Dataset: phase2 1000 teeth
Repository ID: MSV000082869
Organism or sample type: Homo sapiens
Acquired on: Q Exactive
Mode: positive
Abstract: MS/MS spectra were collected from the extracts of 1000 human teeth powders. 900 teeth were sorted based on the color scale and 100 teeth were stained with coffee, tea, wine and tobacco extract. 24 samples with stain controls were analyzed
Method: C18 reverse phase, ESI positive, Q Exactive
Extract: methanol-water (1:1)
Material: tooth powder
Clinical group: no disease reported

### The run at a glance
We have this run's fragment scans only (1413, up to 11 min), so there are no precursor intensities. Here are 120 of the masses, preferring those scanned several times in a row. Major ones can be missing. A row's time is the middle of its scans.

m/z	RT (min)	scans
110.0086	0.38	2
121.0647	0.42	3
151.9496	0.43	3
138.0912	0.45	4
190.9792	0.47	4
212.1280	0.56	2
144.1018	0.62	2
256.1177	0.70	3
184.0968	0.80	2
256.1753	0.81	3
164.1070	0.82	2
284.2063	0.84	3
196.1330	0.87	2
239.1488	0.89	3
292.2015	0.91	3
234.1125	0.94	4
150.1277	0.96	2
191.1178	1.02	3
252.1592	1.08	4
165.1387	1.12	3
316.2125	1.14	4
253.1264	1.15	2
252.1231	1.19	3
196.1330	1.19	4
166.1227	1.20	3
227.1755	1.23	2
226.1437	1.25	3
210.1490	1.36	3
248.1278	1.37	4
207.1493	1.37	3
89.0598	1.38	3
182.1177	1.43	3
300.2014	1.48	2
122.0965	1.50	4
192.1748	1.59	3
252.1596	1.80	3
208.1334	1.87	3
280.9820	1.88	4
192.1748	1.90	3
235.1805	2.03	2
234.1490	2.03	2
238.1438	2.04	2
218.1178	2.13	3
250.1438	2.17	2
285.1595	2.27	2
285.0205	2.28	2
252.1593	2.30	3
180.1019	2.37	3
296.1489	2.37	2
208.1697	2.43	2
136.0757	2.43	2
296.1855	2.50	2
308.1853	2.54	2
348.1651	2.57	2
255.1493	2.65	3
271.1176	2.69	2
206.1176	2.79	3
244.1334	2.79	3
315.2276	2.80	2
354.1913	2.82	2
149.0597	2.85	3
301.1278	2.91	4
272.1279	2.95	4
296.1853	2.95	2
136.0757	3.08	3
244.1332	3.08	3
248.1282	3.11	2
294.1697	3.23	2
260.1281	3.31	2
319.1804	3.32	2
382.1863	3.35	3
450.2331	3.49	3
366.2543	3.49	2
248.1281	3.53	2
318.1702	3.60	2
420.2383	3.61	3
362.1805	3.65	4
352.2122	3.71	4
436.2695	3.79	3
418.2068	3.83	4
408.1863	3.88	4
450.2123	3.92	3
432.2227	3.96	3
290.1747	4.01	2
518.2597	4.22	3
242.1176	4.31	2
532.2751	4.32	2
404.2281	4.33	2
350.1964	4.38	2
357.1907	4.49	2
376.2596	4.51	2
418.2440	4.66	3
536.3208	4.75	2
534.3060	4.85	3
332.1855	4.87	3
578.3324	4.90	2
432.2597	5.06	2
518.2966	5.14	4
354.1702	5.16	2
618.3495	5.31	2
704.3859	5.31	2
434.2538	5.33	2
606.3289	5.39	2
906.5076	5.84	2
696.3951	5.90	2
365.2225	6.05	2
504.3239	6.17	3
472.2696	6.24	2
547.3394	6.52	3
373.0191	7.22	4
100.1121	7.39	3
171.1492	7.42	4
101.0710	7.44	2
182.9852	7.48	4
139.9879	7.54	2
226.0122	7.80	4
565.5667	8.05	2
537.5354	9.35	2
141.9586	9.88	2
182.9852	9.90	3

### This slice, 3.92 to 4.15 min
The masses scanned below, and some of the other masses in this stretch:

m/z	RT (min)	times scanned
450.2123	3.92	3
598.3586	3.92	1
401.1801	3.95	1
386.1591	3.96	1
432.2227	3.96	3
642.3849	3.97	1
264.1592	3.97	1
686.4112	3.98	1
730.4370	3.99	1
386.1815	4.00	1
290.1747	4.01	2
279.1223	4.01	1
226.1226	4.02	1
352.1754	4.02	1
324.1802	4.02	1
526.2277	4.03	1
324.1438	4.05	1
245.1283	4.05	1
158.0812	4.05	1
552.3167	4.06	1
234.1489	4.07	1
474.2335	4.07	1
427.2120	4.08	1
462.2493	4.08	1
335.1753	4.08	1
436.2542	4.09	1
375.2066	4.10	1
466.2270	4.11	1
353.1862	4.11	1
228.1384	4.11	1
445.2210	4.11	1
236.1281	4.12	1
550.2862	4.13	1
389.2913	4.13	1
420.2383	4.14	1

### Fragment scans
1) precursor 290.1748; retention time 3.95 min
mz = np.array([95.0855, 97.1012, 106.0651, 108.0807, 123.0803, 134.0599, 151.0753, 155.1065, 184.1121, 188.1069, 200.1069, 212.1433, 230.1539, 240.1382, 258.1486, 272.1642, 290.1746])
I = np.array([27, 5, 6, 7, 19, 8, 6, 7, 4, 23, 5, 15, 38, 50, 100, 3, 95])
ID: Composition C17H24NO3+; not identified further.

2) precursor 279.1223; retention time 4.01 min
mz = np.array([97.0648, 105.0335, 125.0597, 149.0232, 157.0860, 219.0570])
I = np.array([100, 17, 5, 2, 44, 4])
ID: Composition C15H19O5+; not identified further.
Chance of each structure for C15H18O5 [M+H]+:
- 0.08 (4-acetyloxy-5-methyloxolan-2-yl)methyl benzoate, CC(=O)OC1CC(COC(=O)c2ccccc2)OC1C
- 0.05 COC1OC(C(C)OC(=O)c2ccccc2)C(C)C1=O
- 0.04 [(2S,3S,6R)-6-acetyloxy-2-methyloxan-3-yl] benzoate, CC(=O)OC1CCC(OC(=O)c2ccccc2)C(C)O1
- 0.83 none of these

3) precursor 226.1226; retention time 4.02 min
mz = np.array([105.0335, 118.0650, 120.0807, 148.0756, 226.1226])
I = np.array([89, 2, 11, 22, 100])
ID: Likely formula C15H15NO ([M+H]+, ion C15H16NO+).
Chance of each structure for C15H15NO [M+H]+:
- 0.26 [4-(dimethylamino)phenyl]-phenylmethanone, CN(C)c1ccc(C(=O)c2ccccc2)cc1
- 0.09 N-(3,4-dimethylphenyl)benzamide, Cc1ccc(NC(=O)c2ccccc2)cc1C
- 0.06 (4-amino-3-ethylphenyl)-phenylmethanone, CCc1cc(C(=O)c2ccccc2)ccc1N
- 0.06 N-(2,6-dimethylphenyl)benzamide, Cc1cccc(C)c1NC(=O)c1ccccc1
- 0.05 N-(2,3-dimethylphenyl)benzamide, Cc1cccc(NC(=O)c2ccccc2)c1C
- 0.48 none of these

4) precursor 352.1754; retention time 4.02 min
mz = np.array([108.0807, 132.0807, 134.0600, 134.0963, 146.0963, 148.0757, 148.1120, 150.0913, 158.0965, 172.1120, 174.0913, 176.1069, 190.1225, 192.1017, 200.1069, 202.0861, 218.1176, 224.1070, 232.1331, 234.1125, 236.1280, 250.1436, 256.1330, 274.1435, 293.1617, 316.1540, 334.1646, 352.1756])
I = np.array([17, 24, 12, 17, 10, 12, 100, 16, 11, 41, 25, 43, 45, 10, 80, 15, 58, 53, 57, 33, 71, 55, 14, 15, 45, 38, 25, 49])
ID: Likely formula C18H25NO6 ([M+H]+, ion C18H26NO6+).

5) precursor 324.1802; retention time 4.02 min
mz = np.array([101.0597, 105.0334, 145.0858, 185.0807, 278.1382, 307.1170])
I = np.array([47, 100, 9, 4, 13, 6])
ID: Assigned product ions: 278.1382 C15H20NO4+, 145.0858 C7H13O3+, 105.0334 C7H5O+, 101.0597 C5H9O2+. Tentative composition C17H26NO5+.

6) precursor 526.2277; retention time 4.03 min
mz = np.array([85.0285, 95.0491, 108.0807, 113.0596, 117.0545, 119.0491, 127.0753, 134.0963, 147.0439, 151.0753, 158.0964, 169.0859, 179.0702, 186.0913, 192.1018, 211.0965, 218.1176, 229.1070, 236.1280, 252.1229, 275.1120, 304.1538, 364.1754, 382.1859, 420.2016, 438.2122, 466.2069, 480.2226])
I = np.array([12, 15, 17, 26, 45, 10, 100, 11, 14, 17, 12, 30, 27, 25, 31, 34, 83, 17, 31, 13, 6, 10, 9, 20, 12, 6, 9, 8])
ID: Fragment formulas: 218.1176 C13H16NO2+, 211.0965 C11H15O4+, 127.0753 C7H11O2+, 117.0545 C5H9O3+. Tentative composition C25H36NO11+.

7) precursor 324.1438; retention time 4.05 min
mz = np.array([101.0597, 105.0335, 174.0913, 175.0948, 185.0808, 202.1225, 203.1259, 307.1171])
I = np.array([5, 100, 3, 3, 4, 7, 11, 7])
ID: Tentative composition C16H22NO6+.

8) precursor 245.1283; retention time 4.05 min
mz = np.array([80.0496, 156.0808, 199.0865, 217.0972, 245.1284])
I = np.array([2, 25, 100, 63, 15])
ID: Composition C14H17N2O2+; not identified further.

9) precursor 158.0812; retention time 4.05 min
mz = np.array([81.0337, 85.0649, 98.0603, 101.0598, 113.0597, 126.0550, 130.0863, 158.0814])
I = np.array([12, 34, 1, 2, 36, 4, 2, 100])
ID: Assigned product ions: 113.0597 C6H9O2+, 85.0649 C5H9O+, 81.0337 C5H5O+. Composition C7H12NO3+; not identified further.

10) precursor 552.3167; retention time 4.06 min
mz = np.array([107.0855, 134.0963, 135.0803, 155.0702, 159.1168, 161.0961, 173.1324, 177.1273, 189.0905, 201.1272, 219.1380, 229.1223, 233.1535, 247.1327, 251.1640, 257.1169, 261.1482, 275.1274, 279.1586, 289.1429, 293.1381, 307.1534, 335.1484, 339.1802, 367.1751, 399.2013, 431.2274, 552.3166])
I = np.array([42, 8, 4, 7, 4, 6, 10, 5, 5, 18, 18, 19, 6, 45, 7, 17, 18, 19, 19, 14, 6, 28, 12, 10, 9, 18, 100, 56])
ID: Fragments: 431.2274 C21H35O9+, 307.1534 C17H23O5+, 247.1327 C15H19O3+, 107.0855 C8H11+. Tentative composition C29H46NO9+.

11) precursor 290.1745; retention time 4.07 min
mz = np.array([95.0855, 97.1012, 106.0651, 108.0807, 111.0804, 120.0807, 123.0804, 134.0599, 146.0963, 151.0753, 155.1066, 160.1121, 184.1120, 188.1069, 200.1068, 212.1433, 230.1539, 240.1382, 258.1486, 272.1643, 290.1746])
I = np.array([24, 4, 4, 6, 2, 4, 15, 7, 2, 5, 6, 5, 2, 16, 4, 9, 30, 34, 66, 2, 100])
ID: Composition C17H24NO3+; not identified further. Likely class: Pyrrolidines.

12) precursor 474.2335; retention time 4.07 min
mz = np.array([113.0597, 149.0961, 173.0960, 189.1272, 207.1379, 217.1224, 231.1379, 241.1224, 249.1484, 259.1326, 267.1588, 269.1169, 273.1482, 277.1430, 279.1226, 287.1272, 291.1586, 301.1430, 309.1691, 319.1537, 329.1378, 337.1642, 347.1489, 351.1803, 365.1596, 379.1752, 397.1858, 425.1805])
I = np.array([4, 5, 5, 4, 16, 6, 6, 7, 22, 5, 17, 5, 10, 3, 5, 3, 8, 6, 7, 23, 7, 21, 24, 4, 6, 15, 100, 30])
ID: Fragments: 425.1805 C21H29O9+, 397.1858 C20H29O8+, 347.1489 C19H23O6+. Tentative composition C22H36NO10+.

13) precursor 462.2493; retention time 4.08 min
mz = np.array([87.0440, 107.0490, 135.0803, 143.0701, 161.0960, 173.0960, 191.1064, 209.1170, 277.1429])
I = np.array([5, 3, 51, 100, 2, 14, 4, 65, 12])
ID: Fragment formulas: 209.1170 C12H17O3+, 143.0701 C7H11O3+, 135.0803 C9H11O+. Likely formula C25H32O7 ([M+NH4]+, ion C25H36NO7+). Likely class: Benzene and substituted derivatives.
Chance of each structure for C25H32O7 [M+NH4]+:
- 0.23 C=C(C)C(=O)OCC(O)COc1ccc(C(C)(C)c2ccc(OCC(O)CO)cc2)cc1 (in silico)
- 0.77 none of these

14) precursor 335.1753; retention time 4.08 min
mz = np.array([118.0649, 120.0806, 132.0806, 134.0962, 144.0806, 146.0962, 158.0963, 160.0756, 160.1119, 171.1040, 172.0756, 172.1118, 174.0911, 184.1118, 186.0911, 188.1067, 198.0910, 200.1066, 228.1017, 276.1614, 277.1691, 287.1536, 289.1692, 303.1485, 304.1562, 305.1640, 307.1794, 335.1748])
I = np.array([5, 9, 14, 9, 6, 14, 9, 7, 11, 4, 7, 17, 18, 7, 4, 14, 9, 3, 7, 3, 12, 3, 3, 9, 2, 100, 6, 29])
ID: Assigned product ions: 305.1640 C20H21N2O+, 188.1067 C12H14NO+, 174.0911 C11H12NO+, 172.1118 C12H14N+, 146.0962 C10H12N+, 132.0806 C9H10N+. Composition C21H23N2O2+; not identified further.

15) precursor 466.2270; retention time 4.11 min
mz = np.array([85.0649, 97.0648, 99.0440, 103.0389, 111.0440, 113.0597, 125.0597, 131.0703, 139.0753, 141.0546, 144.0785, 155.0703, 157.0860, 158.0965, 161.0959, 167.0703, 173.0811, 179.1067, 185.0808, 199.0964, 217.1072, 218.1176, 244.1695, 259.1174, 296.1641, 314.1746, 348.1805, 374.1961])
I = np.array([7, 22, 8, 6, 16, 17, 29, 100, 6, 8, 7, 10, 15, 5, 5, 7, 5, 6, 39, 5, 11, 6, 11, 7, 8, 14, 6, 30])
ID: By mass alone: 131.0703 C6H11O3+, 125.0597 C7H9O2+, 113.0597 C6H9O2+, 111.0440 C6H7O2+, 97.0648 C6H9O+.

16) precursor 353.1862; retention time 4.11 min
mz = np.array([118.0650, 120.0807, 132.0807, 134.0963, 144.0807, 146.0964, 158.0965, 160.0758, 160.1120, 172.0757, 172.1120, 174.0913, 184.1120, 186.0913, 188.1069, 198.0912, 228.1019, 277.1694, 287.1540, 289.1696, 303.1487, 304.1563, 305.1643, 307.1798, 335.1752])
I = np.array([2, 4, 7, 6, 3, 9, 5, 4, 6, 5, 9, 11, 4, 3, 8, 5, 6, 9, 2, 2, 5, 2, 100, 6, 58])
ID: Fragments: 335.1752 C21H23N2O2+, 305.1643 C20H21N2O+, 277.1694 C19H21N2+, 174.0913 C11H12NO+, 172.1120 C12H14N+, 146.0964 C10H12N+. Likely formula C21H24N2O3 ([M+H]+, ion C21H25N2O3+).

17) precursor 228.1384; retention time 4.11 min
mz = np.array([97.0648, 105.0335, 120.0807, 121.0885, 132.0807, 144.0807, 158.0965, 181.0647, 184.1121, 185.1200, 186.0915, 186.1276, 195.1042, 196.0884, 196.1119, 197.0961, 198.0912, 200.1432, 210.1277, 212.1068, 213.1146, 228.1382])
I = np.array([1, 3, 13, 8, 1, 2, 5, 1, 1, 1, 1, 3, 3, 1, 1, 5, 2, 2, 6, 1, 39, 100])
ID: Assigned product ions: 210.1277 C15H16N+, 197.0961 C14H13O+, 158.0965 C11H12N+, 120.0807 C8H10N+. Composition C15H18NO+; not identified further.

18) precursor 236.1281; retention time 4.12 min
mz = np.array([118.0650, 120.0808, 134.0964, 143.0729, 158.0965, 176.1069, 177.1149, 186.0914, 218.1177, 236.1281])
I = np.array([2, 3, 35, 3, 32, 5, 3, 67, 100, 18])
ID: Likely formula C13H17NO3 ([M+H]+, ion C13H18NO3+).

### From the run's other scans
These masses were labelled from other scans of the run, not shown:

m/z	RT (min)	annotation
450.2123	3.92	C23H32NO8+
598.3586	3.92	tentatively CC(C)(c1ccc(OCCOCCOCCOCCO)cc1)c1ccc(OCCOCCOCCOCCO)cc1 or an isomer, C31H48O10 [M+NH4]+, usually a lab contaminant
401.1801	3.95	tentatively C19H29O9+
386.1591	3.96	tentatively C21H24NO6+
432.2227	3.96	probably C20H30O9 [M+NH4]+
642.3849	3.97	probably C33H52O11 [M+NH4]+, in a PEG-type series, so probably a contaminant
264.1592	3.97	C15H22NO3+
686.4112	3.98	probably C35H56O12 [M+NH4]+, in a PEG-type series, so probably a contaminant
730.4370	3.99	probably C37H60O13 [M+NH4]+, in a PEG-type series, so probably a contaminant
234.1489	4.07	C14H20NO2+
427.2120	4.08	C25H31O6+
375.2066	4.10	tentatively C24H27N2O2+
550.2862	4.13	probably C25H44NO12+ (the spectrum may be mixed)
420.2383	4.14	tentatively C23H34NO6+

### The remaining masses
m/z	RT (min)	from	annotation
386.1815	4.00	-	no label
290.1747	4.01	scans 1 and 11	C17H24NO3+, in a PEG-type series, so probably a contaminant
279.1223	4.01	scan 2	C15H19O5+
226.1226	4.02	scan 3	probably C15H15NO [M+H]+
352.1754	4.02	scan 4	probably C18H25NO6 [M+H]+
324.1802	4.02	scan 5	tentatively C17H26NO5+
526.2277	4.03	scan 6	tentatively C25H36NO11+
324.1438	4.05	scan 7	tentatively C16H22NO6+
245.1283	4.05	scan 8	C14H17N2O2+
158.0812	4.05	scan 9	C7H12NO3+
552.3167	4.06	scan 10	tentatively C29H46NO9+
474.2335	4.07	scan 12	tentatively C22H36NO10+
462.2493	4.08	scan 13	probably C25H32O7 [M+NH4]+
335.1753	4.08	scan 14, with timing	probably [M+H-H2O]+ of the molecule that gives 353.1862 (C21H24N2O3)
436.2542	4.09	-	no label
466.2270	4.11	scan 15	no label
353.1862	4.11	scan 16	probably C21H24N2O3 [M+H]+
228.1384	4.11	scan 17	C15H18NO+
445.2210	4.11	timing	probably [M+H]+ of the molecule that gives 462.2493 (C25H32O7)
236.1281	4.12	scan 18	probably C13H17NO3 [M+H]+
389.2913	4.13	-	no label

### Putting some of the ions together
- At 4.08 min, 2 masses probably come from one molecule, C25H32O7: 462.2493 [M+NH4]+ and 445.2210 [M+H]+.
- At 4.11 min, 2 masses probably come from one molecule, C21H24N2O3: 353.1862 [M+H]+ and 335.1753 [M+H-H2O]+.